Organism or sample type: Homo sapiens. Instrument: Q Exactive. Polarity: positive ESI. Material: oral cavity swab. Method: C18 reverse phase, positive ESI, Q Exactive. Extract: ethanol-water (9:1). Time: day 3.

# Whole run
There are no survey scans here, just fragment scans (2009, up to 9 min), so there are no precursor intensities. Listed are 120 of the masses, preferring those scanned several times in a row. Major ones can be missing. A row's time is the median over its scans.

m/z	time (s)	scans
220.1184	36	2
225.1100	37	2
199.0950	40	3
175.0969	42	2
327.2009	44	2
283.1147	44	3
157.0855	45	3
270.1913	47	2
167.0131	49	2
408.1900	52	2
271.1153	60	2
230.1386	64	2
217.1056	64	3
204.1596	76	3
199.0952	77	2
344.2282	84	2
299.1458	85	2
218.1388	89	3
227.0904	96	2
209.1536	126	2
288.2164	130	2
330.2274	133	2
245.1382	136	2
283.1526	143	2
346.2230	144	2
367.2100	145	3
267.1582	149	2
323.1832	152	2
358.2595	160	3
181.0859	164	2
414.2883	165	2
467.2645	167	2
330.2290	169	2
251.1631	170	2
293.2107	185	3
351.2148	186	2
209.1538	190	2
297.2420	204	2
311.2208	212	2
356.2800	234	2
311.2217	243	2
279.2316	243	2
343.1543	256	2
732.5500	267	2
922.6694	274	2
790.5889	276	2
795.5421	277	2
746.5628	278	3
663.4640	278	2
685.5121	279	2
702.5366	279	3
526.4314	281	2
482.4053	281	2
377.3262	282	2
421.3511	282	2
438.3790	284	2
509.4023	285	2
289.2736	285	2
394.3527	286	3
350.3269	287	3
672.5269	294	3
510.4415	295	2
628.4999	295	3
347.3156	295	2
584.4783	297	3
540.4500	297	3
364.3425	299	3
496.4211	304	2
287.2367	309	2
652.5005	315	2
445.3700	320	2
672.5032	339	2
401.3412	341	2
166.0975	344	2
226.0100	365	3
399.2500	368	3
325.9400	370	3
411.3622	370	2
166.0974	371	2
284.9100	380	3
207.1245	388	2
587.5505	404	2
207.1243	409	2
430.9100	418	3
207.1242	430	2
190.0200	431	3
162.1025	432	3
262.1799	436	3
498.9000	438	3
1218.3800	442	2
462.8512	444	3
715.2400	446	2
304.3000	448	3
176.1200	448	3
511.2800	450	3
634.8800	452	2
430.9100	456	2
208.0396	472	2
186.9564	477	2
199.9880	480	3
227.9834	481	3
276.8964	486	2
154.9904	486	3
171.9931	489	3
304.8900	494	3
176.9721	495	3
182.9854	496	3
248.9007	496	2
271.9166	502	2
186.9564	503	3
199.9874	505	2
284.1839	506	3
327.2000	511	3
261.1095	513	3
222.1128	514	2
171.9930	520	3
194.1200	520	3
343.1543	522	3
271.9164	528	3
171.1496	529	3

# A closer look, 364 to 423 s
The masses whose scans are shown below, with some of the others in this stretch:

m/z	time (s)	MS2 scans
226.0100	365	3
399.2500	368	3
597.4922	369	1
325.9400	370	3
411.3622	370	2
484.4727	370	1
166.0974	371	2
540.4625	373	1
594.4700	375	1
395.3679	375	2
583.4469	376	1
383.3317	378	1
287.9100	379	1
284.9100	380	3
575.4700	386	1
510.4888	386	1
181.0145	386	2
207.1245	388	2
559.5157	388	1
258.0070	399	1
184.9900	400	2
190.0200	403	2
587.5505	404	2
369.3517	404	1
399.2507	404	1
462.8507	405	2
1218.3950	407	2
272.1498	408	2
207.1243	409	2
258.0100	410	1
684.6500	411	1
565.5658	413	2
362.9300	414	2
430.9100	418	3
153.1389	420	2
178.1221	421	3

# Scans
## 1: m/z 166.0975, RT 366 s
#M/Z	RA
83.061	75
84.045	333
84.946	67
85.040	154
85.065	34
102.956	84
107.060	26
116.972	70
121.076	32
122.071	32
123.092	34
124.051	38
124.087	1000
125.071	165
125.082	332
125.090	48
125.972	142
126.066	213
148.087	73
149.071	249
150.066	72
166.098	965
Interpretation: Ion formula C8H12N3O+; adduct and structure open. (p = 1.00).
Peak assignments: 166.098 = C8H12N3O+ (precursor); 150.066 = C7H8N3O+ (CH4 lost); 149.071 = C8H9N2O+ (NH3 lost); 148.087 = C8H10N3+ (H2O lost); 126.066 = C5H8N3O+ (C3H4 lost); 125.071 = C6H9N2O+ (C2H3N lost); 124.087 = C6H10N3+ (C2H2O lost); 85.040 = C3H5N2O+ (C5H7N lost); 84.045 = C4H6NO+ (C4H6N2 lost); 83.061 = C4H7N2+ (C4H5NO lost)

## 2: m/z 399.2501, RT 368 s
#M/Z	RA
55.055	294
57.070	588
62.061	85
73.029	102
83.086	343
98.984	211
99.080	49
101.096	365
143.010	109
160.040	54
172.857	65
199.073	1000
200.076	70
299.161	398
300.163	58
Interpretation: C18H39O7P, seen as [M+H]+; assigned to Tri(butoxyethyl)phosphate, CCCCOCCOP(=O)(OCCOCCCC)OCCOCCCC. (p = 0.96). Likely class: Organic phosphoric acids and derivatives.
Peak assignments: 299.161 = C12H28O6P+ (piece *OP(=O)(OCCOCCCC)OCCOCCCC); 199.073 = C6H16O5P+; 143.010 = C2H8O5P+; 101.096 = C6H13O+ (piece *CCOCCCC); 99.080 = C6H11O+; 98.984 = H4O4P+; 83.086 = C6H11+; 73.029 = C3H5O2+; 57.070 = C4H9+ (piece *CCCC); 55.055 = C4H7+
Chance of each structure for C18H39O7P [M+H]+: Tri(butoxyethyl)phosphate, CCCCOCCOP(=O)(OCCOCCCC)OCCOCCCC, p=0.96; something else, p=0.04

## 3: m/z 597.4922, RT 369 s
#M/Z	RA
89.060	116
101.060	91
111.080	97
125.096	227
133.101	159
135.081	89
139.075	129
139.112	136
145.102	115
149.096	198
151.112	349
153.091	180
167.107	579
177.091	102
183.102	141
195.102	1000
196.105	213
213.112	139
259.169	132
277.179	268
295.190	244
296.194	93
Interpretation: Best ion formula, uncertain: C35H66NO6+. The selected precursor is its M+1 isotope peak. (p = 0.75)

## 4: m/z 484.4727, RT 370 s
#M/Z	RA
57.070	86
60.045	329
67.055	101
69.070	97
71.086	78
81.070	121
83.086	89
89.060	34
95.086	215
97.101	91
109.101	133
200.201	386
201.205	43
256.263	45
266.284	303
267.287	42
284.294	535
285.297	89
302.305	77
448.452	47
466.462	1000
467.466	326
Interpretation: Likely formula C30H61NO3 ([M+H]+, ion C30H62NO3+). (p = 0.99). Likely class: Sphingolipids.
Peak assignments: 466.462 = C30H60NO2+ (H2O lost); 448.452 = C30H58NO+ (2 H2O lost); 302.305 = C18H40NO2+; 284.294 = C18H38NO+; 266.284 = C18H36N+; 256.263 = C16H34NO+; 200.201 = C12H26NO+; 109.101 = C8H13+; 97.101 = C7H13+; 95.086 = C7H11+; 83.086 = C6H11+; 81.070 = C6H9+; 71.086 = C5H11+; 69.070 = C5H9+; 67.055 = C5H7+; 60.045 = C2H6NO+; 57.070 = C4H9+

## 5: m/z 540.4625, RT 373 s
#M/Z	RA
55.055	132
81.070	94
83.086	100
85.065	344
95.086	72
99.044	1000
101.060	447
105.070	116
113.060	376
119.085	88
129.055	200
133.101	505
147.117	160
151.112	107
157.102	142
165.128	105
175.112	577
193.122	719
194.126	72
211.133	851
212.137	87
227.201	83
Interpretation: Best ion formula, uncertain: C32H62NO5+. (p = 0.58).
Peak assignments: 227.201 = C14H27O2+; 211.133 = C12H19O3+; 193.122 = C12H17O2+; 175.112 = C12H15O+; 165.128 = C11H17O+; 157.102 = C12H13+; 151.112 = C10H15O+; 147.117 = C11H15+; 133.101 = C10H13+; 129.055 = C6H9O3+; 119.085 = C9H11+; 113.060 = C6H9O2+; 105.070 = C8H9+; 101.060 = C5H9O2+; 99.044 = C5H7O2+; 95.086 = C7H11+; 85.065 = C5H9O+; 83.086 = C6H11+; 81.070 = C6H9+; 55.055 = C4H7+

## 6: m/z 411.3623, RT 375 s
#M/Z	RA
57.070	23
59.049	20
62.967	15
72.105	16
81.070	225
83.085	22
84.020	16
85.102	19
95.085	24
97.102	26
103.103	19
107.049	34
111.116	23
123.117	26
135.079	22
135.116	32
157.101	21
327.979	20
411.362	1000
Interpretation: Ion formula C29H47O+; adduct and structure open. (p = 0.96). Likely class: Steroids and steroid derivatives.
Peak assignments: 411.362 = C29H47O+ (precursor); 157.101 = C12H13+; 135.116 = C10H15+; 123.117 = C9H15+; 111.116 = C8H15+; 107.049 = C7H7O+; 97.102 = C7H13+; 95.085 = C7H11+; 85.102 = C6H13+; 83.085 = C6H11+; 81.070 = C6H9+; 59.049 = C3H7O+; 57.070 = C4H9+

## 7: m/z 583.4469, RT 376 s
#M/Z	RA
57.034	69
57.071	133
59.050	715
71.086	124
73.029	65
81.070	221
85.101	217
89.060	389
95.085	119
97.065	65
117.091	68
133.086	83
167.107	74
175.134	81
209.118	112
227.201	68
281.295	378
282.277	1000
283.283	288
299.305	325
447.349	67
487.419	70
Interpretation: Low-mass fragments fit 167.107 C10H15O2+, 117.091 C6H13O2+, 97.065 C6H9O+, 95.085 C7H11+, 89.060 C4H9O2+, 85.101 C6H13+, 81.070 C6H9+, 73.029 C3H5O2+, 71.086 C5H11+, 59.050 C3H7O+, 57.071 C4H9+, 57.034 C3H5O+. Possible markers: 89.060 (polyethylene glycol unit).

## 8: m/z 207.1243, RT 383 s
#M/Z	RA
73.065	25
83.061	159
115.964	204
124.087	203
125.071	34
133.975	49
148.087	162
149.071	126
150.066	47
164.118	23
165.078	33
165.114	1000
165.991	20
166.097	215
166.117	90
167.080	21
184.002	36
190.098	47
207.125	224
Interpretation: Ion formula C10H15N4O+; adduct and structure open. (p = 0.95).
Peak assignments: 207.125 = C10H15N4O+ (precursor); 190.098 = C10H12N3O+ (NH3 lost); 166.097 = C8H12N3O+ (C2H3N lost); 165.114 = C8H13N4+ (C2H2O lost); 150.066 = C7H8N3O+ (C3H7N lost); 149.071 = C8H9N2O+ (C2H6N2 lost); 148.087 = C8H10N3+ (C2H5NO lost); 124.087 = C6H10N3+ (C4H5NO lost); 83.061 = C4H7N2+

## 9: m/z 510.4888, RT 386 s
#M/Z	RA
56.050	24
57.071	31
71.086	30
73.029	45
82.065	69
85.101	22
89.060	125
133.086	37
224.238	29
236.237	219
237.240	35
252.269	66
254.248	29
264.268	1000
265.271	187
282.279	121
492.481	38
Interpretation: Lipid: Cer 18:1;O2/14:0 (C32H63NO3, [M+H]+).
Peak assignments: 282.279 = C18H36NO+; 264.268 = C18H34N+; 252.269 = C17H34N+; 236.237 = C16H30N+; 82.065 = C5H8N+; 73.029 = C3H5O2+

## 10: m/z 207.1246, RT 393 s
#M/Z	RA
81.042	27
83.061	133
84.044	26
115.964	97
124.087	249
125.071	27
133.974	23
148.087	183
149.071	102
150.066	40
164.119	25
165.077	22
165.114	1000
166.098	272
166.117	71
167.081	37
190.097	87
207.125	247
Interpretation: Ion formula C10H15N4O+; adduct and structure open. (p = 0.95).
Peak assignments: 207.125 = C10H15N4O+ (precursor); 190.097 = C10H12N3O+ (NH3 lost); 166.098 = C8H12N3O+ (C2H3N lost); 165.114 = C8H13N4+ (C2H2O lost); 150.066 = C7H8N3O+ (C3H7N lost); 149.071 = C8H9N2O+ (C2H6N2 lost); 148.087 = C8H10N3+ (C2H5NO lost); 124.087 = C6H10N3+ (C4H5NO lost); 83.061 = C4H7N2+

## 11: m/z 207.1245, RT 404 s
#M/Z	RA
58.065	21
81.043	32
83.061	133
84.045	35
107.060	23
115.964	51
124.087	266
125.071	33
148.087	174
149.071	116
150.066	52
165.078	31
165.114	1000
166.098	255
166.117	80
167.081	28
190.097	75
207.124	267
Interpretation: Ion formula C10H15N4O+; adduct and structure open. (p = 0.95).
Peak assignments: 207.124 = C10H15N4O+ (precursor); 190.097 = C10H12N3O+ (NH3 lost); 166.098 = C8H12N3O+ (C2H3N lost); 165.114 = C8H13N4+ (C2H2O lost); 150.066 = C7H8N3O+ (C3H7N lost); 149.071 = C8H9N2O+ (C2H6N2 lost); 148.087 = C8H10N3+ (C2H5NO lost); 124.087 = C6H10N3+ (C4H5NO lost); 83.061 = C4H7N2+

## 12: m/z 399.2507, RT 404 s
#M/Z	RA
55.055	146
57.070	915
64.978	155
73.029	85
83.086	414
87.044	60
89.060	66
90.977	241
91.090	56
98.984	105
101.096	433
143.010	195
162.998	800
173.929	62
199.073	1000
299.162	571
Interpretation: C18H39O7P, seen as [M+H]+; assigned to Tri(butoxyethyl)phosphate, CCCCOCCOP(=O)(OCCOCCCC)OCCOCCCC. (p = 0.90). Likely class: Organic phosphoric acids and derivatives.
Peak assignments: 299.162 = C12H28O6P+ (piece *OP(=O)(OCCOCCCC)OCCOCCCC); 199.073 = C6H16O5P+; 143.010 = C2H8O5P+; 101.096 = C6H13O+ (piece *CCOCCCC); 98.984 = H4O4P+; 89.060 = C4H9O2+; 87.044 = C4H7O2+; 83.086 = C6H11+; 73.029 = C3H5O2+; 57.070 = C4H9+ (piece *CCCC); 55.055 = C4H7+
Chance of each structure for C18H39O7P [M+H]+: Tri(butoxyethyl)phosphate, CCCCOCCOP(=O)(OCCOCCCC)OCCOCCCC, p=0.90; something else, p=0.10

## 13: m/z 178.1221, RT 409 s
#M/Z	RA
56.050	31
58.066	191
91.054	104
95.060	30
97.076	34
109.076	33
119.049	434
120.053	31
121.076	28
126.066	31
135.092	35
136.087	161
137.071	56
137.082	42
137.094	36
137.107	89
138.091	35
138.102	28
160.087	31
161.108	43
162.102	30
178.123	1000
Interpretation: Ion formula C11H16NO+; adduct and structure open. (p = 1.00).
Peak assignments: 178.123 = C11H16NO+ (precursor); 138.091 = C8H12NO+ (C3H4 lost); 119.049 = C8H7O+ (C3H9N lost); 91.054 = C7H7+ (C4H9NO lost); 58.066 = C3H8N+; 56.050 = C3H6N+
Chance of each structure for C11H16NO [M]+: (2-formylphenyl)methyl-trimethylazanium, C[N+](C)(C)Cc1ccccc1C=O, p=0.08; (3-formylphenyl)methyl-trimethylazanium, C[N+](C)(C)Cc1cccc(C=O)c1, p=0.05; something else, p=0.87

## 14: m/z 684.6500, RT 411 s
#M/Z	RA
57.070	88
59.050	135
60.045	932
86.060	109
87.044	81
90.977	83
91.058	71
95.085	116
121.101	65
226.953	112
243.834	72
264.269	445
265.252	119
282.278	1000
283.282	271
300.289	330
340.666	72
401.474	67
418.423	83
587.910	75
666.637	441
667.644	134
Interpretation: Likely formula C42H85NO5 ([M+H]+, ion C42H86NO5+). (p = 0.96). Likely class: Sphingolipids.
Peak assignments: 666.637 = C42H84NO4+ (H2O lost); 300.289 = C18H38NO2+; 282.278 = C18H36NO+; 265.252 = C18H33O+; 264.269 = C18H34N+; 121.101 = C9H13+; 95.085 = C7H11+; 87.044 = C4H7O2+; 86.060 = C4H8NO+; 60.045 = C2H6NO+; 59.050 = C3H7O+; 57.070 = C4H9+

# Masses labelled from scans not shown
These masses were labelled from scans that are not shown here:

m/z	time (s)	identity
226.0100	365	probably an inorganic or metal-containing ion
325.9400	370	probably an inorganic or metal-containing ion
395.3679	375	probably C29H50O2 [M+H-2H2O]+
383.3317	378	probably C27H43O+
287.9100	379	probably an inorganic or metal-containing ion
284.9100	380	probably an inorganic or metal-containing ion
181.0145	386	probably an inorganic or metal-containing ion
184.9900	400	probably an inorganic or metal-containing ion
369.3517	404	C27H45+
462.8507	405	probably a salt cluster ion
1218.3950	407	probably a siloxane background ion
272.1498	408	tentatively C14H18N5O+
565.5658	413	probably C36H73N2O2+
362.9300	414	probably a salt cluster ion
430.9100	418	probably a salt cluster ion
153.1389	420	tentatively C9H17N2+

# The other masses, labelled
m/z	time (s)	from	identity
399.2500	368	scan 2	Tri(butoxyethyl)phosphate, C18H39O7P [M+H]+, usually a lab contaminant
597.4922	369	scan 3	perhaps an isotope peak of C35H66NO6+
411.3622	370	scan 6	C29H47O+
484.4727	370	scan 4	probably C30H61NO3 [M+H]+
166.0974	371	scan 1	C8H12N3O+
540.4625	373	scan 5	tentatively C32H62NO5+
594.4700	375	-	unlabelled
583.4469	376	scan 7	unlabelled
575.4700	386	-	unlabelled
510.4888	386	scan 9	Cer 18:1;O2/14:0, C32H63NO3 [M+H]+
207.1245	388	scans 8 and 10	C10H15N4O+
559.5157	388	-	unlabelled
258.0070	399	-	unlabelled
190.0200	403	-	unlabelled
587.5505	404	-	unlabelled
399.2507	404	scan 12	Tri(butoxyethyl)phosphate, C18H39O7P [M+H]+, usually a lab contaminant
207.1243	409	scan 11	C10H15N4O+
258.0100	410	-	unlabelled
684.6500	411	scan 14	probably C42H85NO5 [M+H]+
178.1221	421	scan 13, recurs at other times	C11H16NO+ (perhaps background, or a peak's tail)